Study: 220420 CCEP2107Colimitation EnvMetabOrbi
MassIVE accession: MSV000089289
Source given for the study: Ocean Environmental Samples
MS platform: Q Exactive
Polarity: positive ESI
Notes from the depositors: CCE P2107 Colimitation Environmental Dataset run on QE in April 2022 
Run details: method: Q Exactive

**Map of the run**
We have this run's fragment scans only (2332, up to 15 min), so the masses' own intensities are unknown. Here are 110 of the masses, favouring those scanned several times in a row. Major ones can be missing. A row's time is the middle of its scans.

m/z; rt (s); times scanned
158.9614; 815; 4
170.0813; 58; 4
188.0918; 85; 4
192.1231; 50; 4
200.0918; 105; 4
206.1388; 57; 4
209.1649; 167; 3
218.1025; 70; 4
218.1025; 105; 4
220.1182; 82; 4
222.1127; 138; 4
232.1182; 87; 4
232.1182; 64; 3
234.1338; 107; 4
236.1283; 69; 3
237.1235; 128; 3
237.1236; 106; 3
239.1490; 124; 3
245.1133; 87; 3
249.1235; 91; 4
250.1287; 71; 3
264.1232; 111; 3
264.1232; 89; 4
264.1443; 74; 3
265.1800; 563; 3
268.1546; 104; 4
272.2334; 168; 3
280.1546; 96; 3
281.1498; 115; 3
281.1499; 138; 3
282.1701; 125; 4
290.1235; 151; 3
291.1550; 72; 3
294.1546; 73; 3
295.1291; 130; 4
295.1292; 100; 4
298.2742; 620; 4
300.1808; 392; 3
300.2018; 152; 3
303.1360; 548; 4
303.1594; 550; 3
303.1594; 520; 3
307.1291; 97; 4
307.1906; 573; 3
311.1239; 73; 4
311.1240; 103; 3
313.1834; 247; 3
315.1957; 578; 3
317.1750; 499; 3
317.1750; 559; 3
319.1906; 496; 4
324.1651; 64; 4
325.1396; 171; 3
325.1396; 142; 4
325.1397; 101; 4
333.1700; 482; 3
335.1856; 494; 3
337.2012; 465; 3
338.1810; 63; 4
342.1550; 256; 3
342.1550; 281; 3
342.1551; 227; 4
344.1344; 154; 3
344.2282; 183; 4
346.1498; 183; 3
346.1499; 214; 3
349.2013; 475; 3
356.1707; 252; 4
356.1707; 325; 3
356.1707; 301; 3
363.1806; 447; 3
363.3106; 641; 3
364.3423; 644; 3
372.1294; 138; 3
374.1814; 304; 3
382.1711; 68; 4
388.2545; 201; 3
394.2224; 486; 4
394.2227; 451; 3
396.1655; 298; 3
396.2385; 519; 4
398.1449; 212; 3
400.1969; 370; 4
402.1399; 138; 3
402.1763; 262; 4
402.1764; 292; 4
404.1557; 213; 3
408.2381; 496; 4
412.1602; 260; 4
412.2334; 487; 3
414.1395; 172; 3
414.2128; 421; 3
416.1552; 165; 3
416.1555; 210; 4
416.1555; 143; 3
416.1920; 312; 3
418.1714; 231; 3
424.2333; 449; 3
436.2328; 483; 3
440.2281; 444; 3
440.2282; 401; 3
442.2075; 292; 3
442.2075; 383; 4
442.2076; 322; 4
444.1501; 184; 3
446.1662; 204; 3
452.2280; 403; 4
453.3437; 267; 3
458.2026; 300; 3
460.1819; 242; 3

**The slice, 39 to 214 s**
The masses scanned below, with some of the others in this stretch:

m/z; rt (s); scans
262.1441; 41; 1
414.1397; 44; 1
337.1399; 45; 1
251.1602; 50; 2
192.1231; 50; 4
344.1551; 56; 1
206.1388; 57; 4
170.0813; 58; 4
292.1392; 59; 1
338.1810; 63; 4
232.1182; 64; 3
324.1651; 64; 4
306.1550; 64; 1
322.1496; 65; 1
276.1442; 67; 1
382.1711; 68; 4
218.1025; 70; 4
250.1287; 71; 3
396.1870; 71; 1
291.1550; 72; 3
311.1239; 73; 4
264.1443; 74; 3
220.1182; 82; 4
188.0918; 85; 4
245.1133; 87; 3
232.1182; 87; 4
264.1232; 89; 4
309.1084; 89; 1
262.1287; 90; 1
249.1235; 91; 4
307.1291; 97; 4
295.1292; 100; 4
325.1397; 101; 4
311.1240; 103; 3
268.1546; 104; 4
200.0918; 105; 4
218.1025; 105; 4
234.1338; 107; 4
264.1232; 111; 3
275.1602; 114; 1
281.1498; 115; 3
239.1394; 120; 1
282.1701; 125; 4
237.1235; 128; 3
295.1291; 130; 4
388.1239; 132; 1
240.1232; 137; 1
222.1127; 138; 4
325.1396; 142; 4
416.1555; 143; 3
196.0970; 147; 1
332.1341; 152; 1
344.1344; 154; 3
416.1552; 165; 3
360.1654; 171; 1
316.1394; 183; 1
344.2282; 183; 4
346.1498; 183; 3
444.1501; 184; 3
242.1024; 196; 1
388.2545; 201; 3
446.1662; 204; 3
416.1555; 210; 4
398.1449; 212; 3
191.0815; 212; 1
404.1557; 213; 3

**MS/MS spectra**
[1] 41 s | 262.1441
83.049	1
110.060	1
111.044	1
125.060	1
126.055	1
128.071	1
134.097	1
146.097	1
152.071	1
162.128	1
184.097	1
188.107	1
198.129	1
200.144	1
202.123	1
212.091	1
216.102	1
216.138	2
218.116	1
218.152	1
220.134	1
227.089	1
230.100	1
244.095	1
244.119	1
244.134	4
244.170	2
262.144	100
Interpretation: The ion is C15H20NO3+.
Peak assignments: 83.049 C5H7O+; 110.060 C6H8NO+; 111.044 C6H7O2+; 125.060 C7H9O2+; 126.055 C6H8NO2+; 128.071 C6H10NO2+; 134.097 C9H12N+; 146.097 C10H12N+; 152.071 C8H10NO2+; 162.128 C11H16N+; 184.097 C9H14NO3+ (C6H6 lost); 188.107 C12H14NO+ (C3H6O2 lost); 198.129 C14H16N+ (CH2O2 + H2O lost); 200.144 C14H18N+ (CH2O3 lost); 202.123 C13H16NO+ (C2H4O2 lost); 216.102 C13H14NO2+ (C2H6O lost); 216.138 C14H18NO+ (CH2O2 lost); 220.134 C13H18NO2+ (C2H2O lost); 244.134 C15H18NO2+ (H2O lost); 262.144 C15H20NO3+ precursor

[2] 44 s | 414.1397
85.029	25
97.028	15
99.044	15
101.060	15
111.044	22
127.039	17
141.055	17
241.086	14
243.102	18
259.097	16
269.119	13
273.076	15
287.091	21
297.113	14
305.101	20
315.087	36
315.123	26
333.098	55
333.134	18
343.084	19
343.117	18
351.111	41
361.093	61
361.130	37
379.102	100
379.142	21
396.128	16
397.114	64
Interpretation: Likely formula C18H20O10 ([M+NH4]+, ion C18H24NO10+).
Peak assignments: 85.029 C4H5O2+; 97.028 C5H5O2+; 99.044 C5H7O2+; 101.060 C5H9O2+; 111.044 C6H7O2+; 127.039 C6H7O3+; 141.055 C7H9O3+; 241.086 C15H13O3+; 243.102 C15H15O3+; 259.097 C15H15O4+; 273.076 C15H13O5+; 287.091 C16H15O5+; 315.087 C17H15O6+; 333.098 C17H17O7+; 361.093 C18H17O8+ (2 H2O + NH3 lost); 397.114 C18H21O10+ (NH3 lost)

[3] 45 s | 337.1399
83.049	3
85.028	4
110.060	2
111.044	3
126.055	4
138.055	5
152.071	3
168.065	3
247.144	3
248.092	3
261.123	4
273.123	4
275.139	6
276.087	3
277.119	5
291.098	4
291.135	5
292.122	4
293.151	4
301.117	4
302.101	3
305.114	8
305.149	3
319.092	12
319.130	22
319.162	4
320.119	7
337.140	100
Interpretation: Likely formula C16H20N2O6 ([M+H]+, ion C16H21N2O6+).
Peak assignments: 83.049 C5H7O+; 85.028 C4H5O2+; 110.060 C6H8NO+; 111.044 C6H7O2+; 126.055 C6H8NO2+; 138.055 C7H8NO2+; 152.071 C8H10NO2+; 168.065 C8H10NO3+; 247.144 C14H19N2O2+ (C2H2O4 lost); 248.092 C13H14NO4+ (C3H7NO2 lost); 261.123 C14H17N2O3+ (C2H4O3 lost); 273.123 C15H17N2O3+ (CH2O2 + H2O lost); 275.139 C15H19N2O3+ (CH2O3 lost); 276.087 C14H14NO5+ (C2H7NO lost); 277.119 C14H17N2O4+ (C2H4O2 lost); 291.098 C14H15N2O5+ (C2H6O lost); 291.135 C15H19N2O4+ (CH2O2 lost); 305.114 C15H17N2O5+ (CH4O lost); 319.130 C16H19N2O5+ (H2O lost); 337.140 C16H21N2O6+ precursor

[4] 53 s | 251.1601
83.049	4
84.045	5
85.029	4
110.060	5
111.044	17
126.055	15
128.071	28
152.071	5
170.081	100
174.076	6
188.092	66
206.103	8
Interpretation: Likely formula C10H19NO5 ([M+NH4]+, ion C10H23N2O5+). Likely class: Organooxygen compounds.
Peak assignments: 83.049 C5H7O+; 84.045 C4H6NO+; 85.029 C4H5O2+; 110.060 C6H8NO+; 111.044 C6H7O2+; 126.055 C6H8NO2+; 128.071 C6H10NO2+; 152.071 C8H10NO2+; 170.081 C8H12NO3+; 174.076 C7H12NO4+; 188.092 C8H14NO4+; 206.103 C8H16NO5+ (C2H7N lost)

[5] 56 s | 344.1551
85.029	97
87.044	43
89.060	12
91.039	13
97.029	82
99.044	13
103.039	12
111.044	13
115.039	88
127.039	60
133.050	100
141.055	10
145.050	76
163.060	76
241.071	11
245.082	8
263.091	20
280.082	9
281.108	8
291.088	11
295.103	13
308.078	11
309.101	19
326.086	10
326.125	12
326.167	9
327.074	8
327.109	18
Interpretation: Likely formula C12H22O10 ([M+NH4]+, ion C12H26NO10+). Likely class: Organooxygen compounds.
Peak assignments: 85.029 C4H5O2+; 87.044 C4H7O2+; 89.060 C4H9O2+; 91.039 C3H7O3+; 97.029 C5H5O2+; 99.044 C5H7O2+; 103.039 C4H7O3+; 111.044 C6H7O2+; 115.039 C5H7O3+; 127.039 C6H7O3+; 133.050 C5H9O4+; 141.055 C7H9O3+; 145.050 C6H9O4+; 163.060 C6H11O5+; 241.071 C11H13O6+; 295.103 C11H19O9+

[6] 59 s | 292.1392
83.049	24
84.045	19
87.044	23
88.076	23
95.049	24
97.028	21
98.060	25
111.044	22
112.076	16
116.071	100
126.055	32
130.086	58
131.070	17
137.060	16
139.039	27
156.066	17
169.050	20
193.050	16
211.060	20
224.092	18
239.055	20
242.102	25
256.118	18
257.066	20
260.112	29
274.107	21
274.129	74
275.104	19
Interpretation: The ion is C12H22NO7+.
Peak assignments: 83.049 C5H7O+; 84.045 C4H6NO+; 87.044 C4H7O2+; 88.076 C4H10NO+; 95.049 C6H7O+; 97.028 C5H5O2+; 98.060 C5H8NO+; 111.044 C6H7O2+; 112.076 C6H10NO+; 116.071 C5H10NO2+; 126.055 C6H8NO2+; 130.086 C6H12NO2+; 131.070 C6H11O3+; 137.060 C8H9O2+; 139.039 C7H7O3+; 156.066 C7H10NO3+; 193.050 C10H9O4+; 211.060 C10H11O5+; 224.092 C11H14NO4+; 242.102 C11H16NO5+; 256.118 C12H18NO5+ (2 H2O lost); 274.129 C12H20NO6+ (H2O lost)

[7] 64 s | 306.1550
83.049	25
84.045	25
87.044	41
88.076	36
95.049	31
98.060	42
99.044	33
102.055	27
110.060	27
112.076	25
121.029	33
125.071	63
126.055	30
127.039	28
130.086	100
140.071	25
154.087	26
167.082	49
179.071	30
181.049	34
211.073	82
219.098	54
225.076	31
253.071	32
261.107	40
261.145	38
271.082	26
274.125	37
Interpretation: The ion is C13H24NO7+. Possibly formed in the source.
Peak assignments: 83.049 C5H7O+; 84.045 C4H6NO+; 87.044 C4H7O2+; 88.076 C4H10NO+; 95.049 C6H7O+; 98.060 C5H8NO+; 99.044 C5H7O2+; 102.055 C4H8NO2+; 110.060 C6H8NO+; 112.076 C6H10NO+; 121.029 C7H5O2+; 126.055 C6H8NO2+; 127.039 C6H7O3+; 130.086 C6H12NO2+; 140.071 C7H10NO2+; 154.087 C8H12NO2+; 179.071 C10H11O3+; 225.076 C11H13O5+

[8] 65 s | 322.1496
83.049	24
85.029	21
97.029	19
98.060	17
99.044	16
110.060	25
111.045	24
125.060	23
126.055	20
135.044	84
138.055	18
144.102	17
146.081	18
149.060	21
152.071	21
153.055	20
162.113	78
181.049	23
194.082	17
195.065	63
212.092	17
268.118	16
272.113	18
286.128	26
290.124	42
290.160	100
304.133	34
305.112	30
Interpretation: Likely formula C13H23NO8 ([M+H]+, ion C13H24NO8+).
Peak assignments: 83.049 C5H7O+; 85.029 C4H5O2+; 97.029 C5H5O2+; 98.060 C5H8NO+; 99.044 C5H7O2+; 110.060 C6H8NO+; 111.045 C6H7O2+; 125.060 C7H9O2+; 126.055 C6H8NO2+; 135.044 C8H7O2+; 138.055 C7H8NO2+; 144.102 C7H14NO2+; 146.081 C6H12NO3+; 149.060 C9H9O2+; 152.071 C8H10NO2+; 153.055 C8H9O3+; 162.113 C7H16NO3+; 194.082 C10H12NO3+; 195.065 C10H11O4+; 212.092 C10H14NO4+; 268.118 C13H18NO5+ (3 H2O lost); 272.113 C12H18NO6+; 286.128 C13H20NO6+ (2 H2O lost); 290.124 C12H20NO7+ (CH4O lost)

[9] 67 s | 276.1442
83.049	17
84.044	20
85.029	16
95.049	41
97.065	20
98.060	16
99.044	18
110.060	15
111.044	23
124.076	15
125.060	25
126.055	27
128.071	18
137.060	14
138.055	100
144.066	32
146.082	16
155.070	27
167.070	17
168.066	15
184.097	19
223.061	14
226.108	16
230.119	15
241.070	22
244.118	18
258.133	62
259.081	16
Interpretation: The ion is C12H22NO6+.
Peak assignments: 83.049 C5H7O+; 84.044 C4H6NO+; 85.029 C4H5O2+; 95.049 C6H7O+; 97.065 C6H9O+; 98.060 C5H8NO+; 99.044 C5H7O2+; 110.060 C6H8NO+; 111.044 C6H7O2+; 124.076 C7H10NO+; 125.060 C7H9O2+; 126.055 C6H8NO2+; 128.071 C6H10NO2+; 137.060 C8H9O2+; 138.055 C7H8NO2+; 144.066 C6H10NO3+; 146.082 C6H12NO3+; 155.070 C8H11O3+; 167.070 C9H11O3+; 184.097 C9H14NO3+ (C3H8O3 lost); 226.108 C11H16NO4+; 244.118 C11H18NO5+ (CH4O lost); 258.133 C12H20NO5+ (H2O lost)

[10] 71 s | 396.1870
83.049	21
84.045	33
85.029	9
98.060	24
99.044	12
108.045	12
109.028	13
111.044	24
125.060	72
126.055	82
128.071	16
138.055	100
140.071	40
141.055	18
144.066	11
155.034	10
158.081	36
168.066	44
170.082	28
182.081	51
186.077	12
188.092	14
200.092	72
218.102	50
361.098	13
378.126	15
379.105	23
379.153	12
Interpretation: Likely formula C16H29NO10 ([M+H]+, ion C16H30NO10+). Likely class: Organooxygen compounds.
Peak assignments: 83.049 C5H7O+; 84.045 C4H6NO+; 85.029 C4H5O2+; 98.060 C5H8NO+; 99.044 C5H7O2+; 108.045 C6H6NO+; 109.028 C6H5O2+; 111.044 C6H7O2+; 125.060 C7H9O2+; 126.055 C6H8NO2+; 128.071 C6H10NO2+; 138.055 C7H8NO2+; 140.071 C7H10NO2+; 141.055 C7H9O3+; 144.066 C6H10NO3+; 155.034 C7H7O4+; 158.081 C7H12NO3+; 168.066 C8H10NO3+; 170.082 C8H12NO3+; 182.081 C9H12NO3+; 186.077 C8H12NO4+; 188.092 C8H14NO4+; 200.092 C9H14NO4+; 218.102 C9H16NO5+

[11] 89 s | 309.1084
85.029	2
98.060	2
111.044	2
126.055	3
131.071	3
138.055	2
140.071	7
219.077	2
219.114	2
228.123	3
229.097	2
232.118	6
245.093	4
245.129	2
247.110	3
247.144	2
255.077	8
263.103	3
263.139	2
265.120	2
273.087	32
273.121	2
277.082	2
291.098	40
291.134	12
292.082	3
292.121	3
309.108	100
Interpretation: Likely formula C14H16N2O6 ([M+H]+, ion C14H17N2O6+).
Peak assignments: 85.029 C4H5O2+; 98.060 C5H8NO+; 111.044 C6H7O2+; 126.055 C6H8NO2+; 131.071 C6H11O3+; 138.055 C7H8NO2+; 140.071 C7H10NO2+; 219.077 C11H11N2O3+ (C3H6O3 lost); 219.114 C12H15N2O2+ (C2H2O4 lost); 229.097 C13H13N2O2+ (CH4O4 lost); 245.093 C13H13N2O3+ (CH2O2 + H2O lost); 255.077 C14H11N2O3+ (3 H2O lost); 263.103 C13H15N2O4+ (CH2O2 lost); 273.087 C14H13N2O4+ (2 H2O lost); 277.082 C13H13N2O5+ (CH4O lost); 291.098 C14H15N2O5+ (H2O lost); 292.082 C14H14NO6+ (NH3 lost); 309.108 C14H17N2O6+ precursor

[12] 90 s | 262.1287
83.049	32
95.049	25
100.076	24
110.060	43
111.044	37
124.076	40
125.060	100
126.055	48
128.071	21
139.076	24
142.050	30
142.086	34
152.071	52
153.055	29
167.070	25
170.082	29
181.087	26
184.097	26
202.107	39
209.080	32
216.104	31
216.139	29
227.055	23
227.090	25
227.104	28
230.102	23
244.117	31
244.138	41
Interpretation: Likely formula C11H19NO6 ([M+H]+, ion C11H20NO6+).
Peak assignments: 83.049 C5H7O+; 95.049 C6H7O+; 100.076 C5H10NO+; 110.060 C6H8NO+; 111.044 C6H7O2+; 124.076 C7H10NO+; 125.060 C7H9O2+; 126.055 C6H8NO2+; 128.071 C6H10NO2+; 139.076 C8H11O2+; 142.050 C6H8NO3+; 142.086 C7H12NO2+; 152.071 C8H10NO2+; 153.055 C8H9O3+; 167.070 C9H11O3+; 170.082 C8H12NO3+ (C3H8O3 lost); 181.087 C10H13O3+; 184.097 C9H14NO3+ (C2H6O3 lost); 202.107 C9H16NO4+ (C2H4O2 lost); 230.102 C10H16NO5+ (CH4O lost)

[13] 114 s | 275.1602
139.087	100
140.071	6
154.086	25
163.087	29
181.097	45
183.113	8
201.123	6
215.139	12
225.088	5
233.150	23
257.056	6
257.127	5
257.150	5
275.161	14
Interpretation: The ion is C12H23N2O5+.
Peak assignments: 139.087 C7H11N2O+; 140.071 C7H10NO2+; 154.086 C8H12NO2+; 163.087 C9H11N2O+; 181.097 C9H13N2O2+; 183.113 C9H15N2O2+ (C3H8O3 lost); 215.139 C10H19N2O3+ (C2H4O2 lost); 233.150 C10H21N2O4+ (C2H2O lost); 257.150 C12H21N2O4+ (H2O lost); 275.161 C12H23N2O5+ precursor

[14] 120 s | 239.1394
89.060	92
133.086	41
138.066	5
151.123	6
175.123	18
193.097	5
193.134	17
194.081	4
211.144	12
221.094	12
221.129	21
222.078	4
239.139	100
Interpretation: Likely formula C12H18N2O3 ([M+H]+, ion C12H19N2O3+).
Peak assignments: 151.123 C9H15N2+ (C3H4O3 lost); 175.123 C11H15N2+ (CH2O2 + H2O lost); 193.097 C10H13N2O2+ (C2H6O lost); 193.134 C11H17N2O+ (CH2O2 lost); 194.081 C10H12NO3+ (C2H7N lost); 211.144 C11H19N2O2+ (CO lost); 221.129 C12H17N2O2+ (H2O lost); 239.139 C12H19N2O3+ precursor
Structure candidates for C12H18N2O3 [M+H]+, most likely first: Secobarbital, C=CCC1(C(C)CCC)C(O)=NC(=O)N=C1O 0.14; other 0.86

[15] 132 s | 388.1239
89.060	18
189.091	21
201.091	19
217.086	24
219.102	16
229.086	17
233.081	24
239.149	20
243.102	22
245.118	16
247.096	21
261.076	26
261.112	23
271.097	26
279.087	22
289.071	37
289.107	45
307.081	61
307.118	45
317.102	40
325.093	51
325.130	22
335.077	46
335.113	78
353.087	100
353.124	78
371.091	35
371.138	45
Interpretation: Likely formula C16H18O10 ([M+NH4]+, ion C16H22NO10+).
Peak assignments: 89.060 C4H9O2+; 189.091 C12H13O2+; 201.091 C13H13O2+; 217.086 C13H13O3+; 219.102 C13H15O3+; 229.086 C14H13O3+; 233.081 C13H13O4+; 243.102 C15H15O3+; 245.118 C15H17O3+; 247.096 C14H15O4+; 261.076 C14H13O5+; 261.112 C15H17O4+; 279.087 C14H15O6+; 289.071 C15H13O6+; 307.081 C15H15O7+; 325.093 C15H17O8+ (CH5NO2 lost); 335.077 C16H15O8+ (2 H2O + NH3 lost); 353.087 C16H17O9+ (H2O + NH3 lost)

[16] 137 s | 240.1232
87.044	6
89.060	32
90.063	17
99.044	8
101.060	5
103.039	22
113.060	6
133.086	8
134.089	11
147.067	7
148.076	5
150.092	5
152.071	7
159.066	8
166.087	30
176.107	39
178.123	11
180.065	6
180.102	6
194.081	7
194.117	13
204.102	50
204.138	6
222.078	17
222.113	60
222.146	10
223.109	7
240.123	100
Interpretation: Likely formula C12H17NO4 ([M+H]+, ion C12H18NO4+).
Peak assignments: 87.044 C4H7O2+; 89.060 C4H9O2+; 99.044 C5H7O2+; 101.060 C5H9O2+; 103.039 C4H7O3+; 113.060 C6H9O2+; 148.076 C9H10NO+ (C3H8O3 lost); 150.092 C9H12NO+ (C3H6O3 lost); 152.071 C8H10NO2+ (C4H8O2 lost); 159.066 C7H11O4+ (C5H7N lost); 166.087 C9H12NO2+ (C3H6O2 lost); 176.107 C11H14NO+ (CH2O2 + H2O lost); 178.123 C11H16NO+ (CH2O3 lost); 180.065 C9H10NO3+ (C3H8O lost); 180.102 C10H14NO2+ (C2H4O2 lost); 194.081 C10H12NO3+ (C2H6O lost); 194.117 C11H16NO2+ (CH2O2 lost); 204.102 C12H14NO2+ (2 H2O lost); 222.113 C12H16NO3+ (H2O lost); 240.123 C12H18NO4+ precursor

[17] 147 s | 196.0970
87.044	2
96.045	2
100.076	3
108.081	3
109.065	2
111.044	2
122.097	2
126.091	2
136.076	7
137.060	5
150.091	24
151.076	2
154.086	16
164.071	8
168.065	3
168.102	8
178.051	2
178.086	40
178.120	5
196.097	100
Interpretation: The ion is C10H14NO3+.
Peak assignments: 87.044 C4H7O2+; 96.045 C5H6NO+; 100.076 C5H10NO+ (C5H4O2 lost); 108.081 C7H10N+ (C3H4O3 lost); 109.065 C7H9O+ (C3H5NO2 lost); 111.044 C6H7O2+ (C4H7NO lost); 122.097 C8H12N+ (C2H2O3 lost); 126.091 C7H12NO+ (C3H2O2 lost); 136.076 C8H10NO+ (C2H4O2 lost); 137.060 C8H9O2+ (C2H5NO lost); 150.091 C9H12NO+ (CH2O2 lost); 151.076 C9H11O2+ (CH3NO lost); 154.086 C8H12NO2+ (C2H2O lost); 164.071 C9H10NO2+ (CH4O lost); 168.065 C8H10NO3+ (C2H4 lost); 168.102 C9H14NO2+ (CO lost); 178.086 C10H12NO2+ (H2O lost); 196.097 C10H14NO3+ precursor

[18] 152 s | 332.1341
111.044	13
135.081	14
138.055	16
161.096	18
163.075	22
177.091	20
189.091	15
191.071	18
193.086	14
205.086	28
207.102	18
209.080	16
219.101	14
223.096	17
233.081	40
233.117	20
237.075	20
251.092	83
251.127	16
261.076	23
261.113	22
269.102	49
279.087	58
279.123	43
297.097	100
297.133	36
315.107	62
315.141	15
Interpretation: Likely formula C14H18O8 ([M+NH4]+, ion C14H22NO8+).
Peak assignments: 111.044 C6H7O2+; 161.096 C11H13O+; 163.075 C10H11O2+; 177.091 C11H13O2+; 189.091 C12H13O2+; 191.071 C11H11O3+; 193.086 C11H13O3+; 205.086 C12H13O3+; 207.102 C12H15O3+; 209.080 C11H13O4+; 219.101 C13H15O3+; 223.096 C12H15O4+; 233.081 C13H13O4+; 237.075 C12H13O5+; 251.092 C13H15O5+; 261.076 C14H13O5+; 269.102 C13H17O6+ (CH5NO2 lost); 279.087 C14H15O6+ (2 H2O + NH3 lost); 297.097 C14H17O7+ (H2O + NH3 lost); 315.107 C14H19O8+ (NH3 lost)

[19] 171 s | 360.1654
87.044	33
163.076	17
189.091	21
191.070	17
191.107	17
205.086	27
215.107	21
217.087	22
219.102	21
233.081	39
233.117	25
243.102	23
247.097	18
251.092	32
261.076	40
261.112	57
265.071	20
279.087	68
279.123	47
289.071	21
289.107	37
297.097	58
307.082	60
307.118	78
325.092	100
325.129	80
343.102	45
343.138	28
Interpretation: Likely formula C16H22O8 ([M+NH4]+, ion C16H26NO8+).
Peak assignments: 87.044 C4H7O2+; 163.076 C10H11O2+; 189.091 C12H13O2+; 191.070 C11H11O3+; 191.107 C12H15O2+; 215.107 C14H15O2+; 217.087 C13H13O3+; 219.102 C13H15O3+; 233.081 C13H13O4+; 233.117 C14H17O3+; 243.102 C15H15O3+; 247.097 C14H15O4+; 251.092 C13H15O5+; 261.076 C14H13O5+; 261.112 C15H17O4+; 265.071 C13H13O6+; 279.087 C14H15O6+; 279.123 C15H19O5+; 289.107 C16H17O5+; 297.097 C14H17O7+; 307.118 C16H19O6+ (2 H2O + NH3 lost); 325.129 C16H21O7+ (H2O + NH3 lost)

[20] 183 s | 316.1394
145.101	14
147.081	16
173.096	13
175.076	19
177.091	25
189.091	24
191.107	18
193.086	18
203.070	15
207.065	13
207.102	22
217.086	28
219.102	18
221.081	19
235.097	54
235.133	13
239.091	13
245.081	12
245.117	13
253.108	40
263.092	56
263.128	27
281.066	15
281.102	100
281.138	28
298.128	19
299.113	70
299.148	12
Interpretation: The ion is C14H22NO7+.
Peak assignments: 147.081 C10H11O+; 173.096 C12H13O+; 175.076 C11H11O2+; 177.091 C11H13O2+; 189.091 C12H13O2+; 191.107 C12H15O2+; 193.086 C11H13O3+; 203.070 C12H11O3+; 207.065 C11H11O4+; 207.102 C12H15O3+; 217.086 C13H13O3+; 219.102 C13H15O3+; 221.081 C12H13O4+; 235.097 C13H15O4+; 239.091 C12H15O5+ (C2H7NO2 lost); 245.081 C14H13O4+; 253.108 C13H17O5+ (CH5NO2 lost); 263.092 C14H15O5+ (2 H2O + NH3 lost); 281.102 C14H17O6+ (H2O + NH3 lost); 298.128 C14H20NO6+ (H2O lost); 299.113 C14H19O7+ (NH3 lost)

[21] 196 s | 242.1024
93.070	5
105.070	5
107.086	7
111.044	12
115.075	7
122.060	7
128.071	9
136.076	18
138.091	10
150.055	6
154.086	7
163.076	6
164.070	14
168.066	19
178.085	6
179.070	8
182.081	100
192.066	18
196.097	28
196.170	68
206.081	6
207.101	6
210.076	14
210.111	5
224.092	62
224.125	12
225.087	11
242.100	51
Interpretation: Likely formula C11H15NO5 ([M+H]+, ion C11H16NO5+).
Peak assignments: 93.070 C7H9+; 105.070 C8H9+; 107.086 C8H11+; 111.044 C6H7O2+; 115.075 C6H11O2+; 122.060 C7H8NO+; 128.071 C6H10NO2+; 136.076 C8H10NO+; 138.091 C8H12NO+; 150.055 C8H8NO2+ (C3H8O3 lost); 154.086 C8H12NO2+ (C3H4O3 lost); 163.076 C10H11O2+ (CH5NO3 lost); 164.070 C9H10NO2+ (C2H6O3 lost); 168.066 C8H10NO3+ (C3H6O2 lost); 179.070 C10H11O3+ (CH5NO2 lost); 182.081 C9H12NO3+ (C2H4O2 lost); 192.066 C10H10NO3+; 196.097 C10H14NO3+ (CH2O2 lost); 206.081 C11H12NO3+ (2 H2O lost); 210.076 C10H12NO4+ (CH4O lost); 224.092 C11H14NO4+ (H2O lost); 242.100 C11H16NO5+ precursor

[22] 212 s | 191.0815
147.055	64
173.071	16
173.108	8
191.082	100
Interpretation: Likely formula C10H10N2O2 ([M+H]+, ion C10H11N2O2+).
Peak assignments: 147.055 C8H7N2O+ (C2H4O lost); 173.071 C10H9N2O+ (H2O lost); 191.082 C10H11N2O2+ precursor
Structure candidates for C10H10N2O2 [M+H]+, most likely first: 3-(2-Hydroxyethyl)quinazolin-4(3H)-one, O=c1c2ccccc2ncn1CCO 0.10; 2-[(1S)-1-hydroxyethyl]-1H-quinazolin-4-one, CC(O)c1nc(O)c2ccccc2n1 0.05; other 0.85

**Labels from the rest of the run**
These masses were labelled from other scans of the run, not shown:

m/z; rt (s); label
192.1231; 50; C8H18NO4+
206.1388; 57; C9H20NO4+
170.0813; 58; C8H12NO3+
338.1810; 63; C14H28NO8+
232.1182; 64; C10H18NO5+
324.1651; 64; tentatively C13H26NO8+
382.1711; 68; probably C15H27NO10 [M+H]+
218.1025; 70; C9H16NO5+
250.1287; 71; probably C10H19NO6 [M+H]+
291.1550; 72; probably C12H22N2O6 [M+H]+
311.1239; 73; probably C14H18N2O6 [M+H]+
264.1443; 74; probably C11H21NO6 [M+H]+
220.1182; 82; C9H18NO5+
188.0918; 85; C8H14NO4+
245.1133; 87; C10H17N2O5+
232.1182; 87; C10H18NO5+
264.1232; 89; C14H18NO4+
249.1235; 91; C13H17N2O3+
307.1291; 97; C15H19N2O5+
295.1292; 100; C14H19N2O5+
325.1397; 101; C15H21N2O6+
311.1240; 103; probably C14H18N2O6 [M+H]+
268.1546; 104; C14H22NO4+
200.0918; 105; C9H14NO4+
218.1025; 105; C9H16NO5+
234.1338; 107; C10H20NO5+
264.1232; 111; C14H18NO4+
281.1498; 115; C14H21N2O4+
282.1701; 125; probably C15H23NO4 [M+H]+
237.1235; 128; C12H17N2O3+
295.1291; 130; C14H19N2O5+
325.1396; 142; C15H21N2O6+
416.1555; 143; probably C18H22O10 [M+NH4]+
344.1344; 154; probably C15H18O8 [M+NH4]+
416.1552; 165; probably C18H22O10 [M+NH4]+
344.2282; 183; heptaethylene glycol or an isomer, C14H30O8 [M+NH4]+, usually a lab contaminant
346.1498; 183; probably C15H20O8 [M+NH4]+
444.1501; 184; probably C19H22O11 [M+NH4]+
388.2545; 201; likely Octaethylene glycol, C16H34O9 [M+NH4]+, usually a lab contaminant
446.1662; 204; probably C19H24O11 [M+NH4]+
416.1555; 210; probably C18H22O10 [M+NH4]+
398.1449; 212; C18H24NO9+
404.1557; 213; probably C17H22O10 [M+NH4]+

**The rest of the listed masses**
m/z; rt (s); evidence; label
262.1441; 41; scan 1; C15H20NO3+
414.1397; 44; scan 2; probably C18H20O10 [M+NH4]+
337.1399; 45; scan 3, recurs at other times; probably C16H20N2O6 [M+H]+ (perhaps background, or a peak's tail)
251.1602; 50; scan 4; probably C10H19NO5 [M+NH4]+
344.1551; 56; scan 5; probably C12H22O10 [M+NH4]+
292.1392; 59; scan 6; C12H22NO7+
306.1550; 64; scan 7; probably C13H24NO7+
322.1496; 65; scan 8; probably C13H23NO8 [M+H]+
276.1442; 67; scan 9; C12H22NO6+
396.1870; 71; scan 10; probably C16H29NO10 [M+H]+
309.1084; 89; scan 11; probably C14H16N2O6 [M+H]+
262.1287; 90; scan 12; probably C11H19NO6 [M+H]+
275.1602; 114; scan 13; C12H23N2O5+
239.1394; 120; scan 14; probably C12H18N2O3 [M+H]+
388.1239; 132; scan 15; probably C16H18O10 [M+NH4]+
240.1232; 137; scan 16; probably C12H17NO4 [M+H]+
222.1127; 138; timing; probably [M+H-H2O]+ of the molecule that gives 240.1232 (C12H17NO4)
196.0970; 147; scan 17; C10H14NO3+
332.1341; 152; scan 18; probably C14H18O8 [M+NH4]+
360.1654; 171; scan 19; probably C16H22O8 [M+NH4]+
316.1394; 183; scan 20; C14H22NO7+
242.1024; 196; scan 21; probably C11H15NO5 [M+H]+
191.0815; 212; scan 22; probably C10H10N2O2 [M+H]+

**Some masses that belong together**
- At 137 s, 2 masses probably come from one molecule, C12H17NO4: 240.1232 [M+H]+ and 222.1127 [M+H-H2O]+.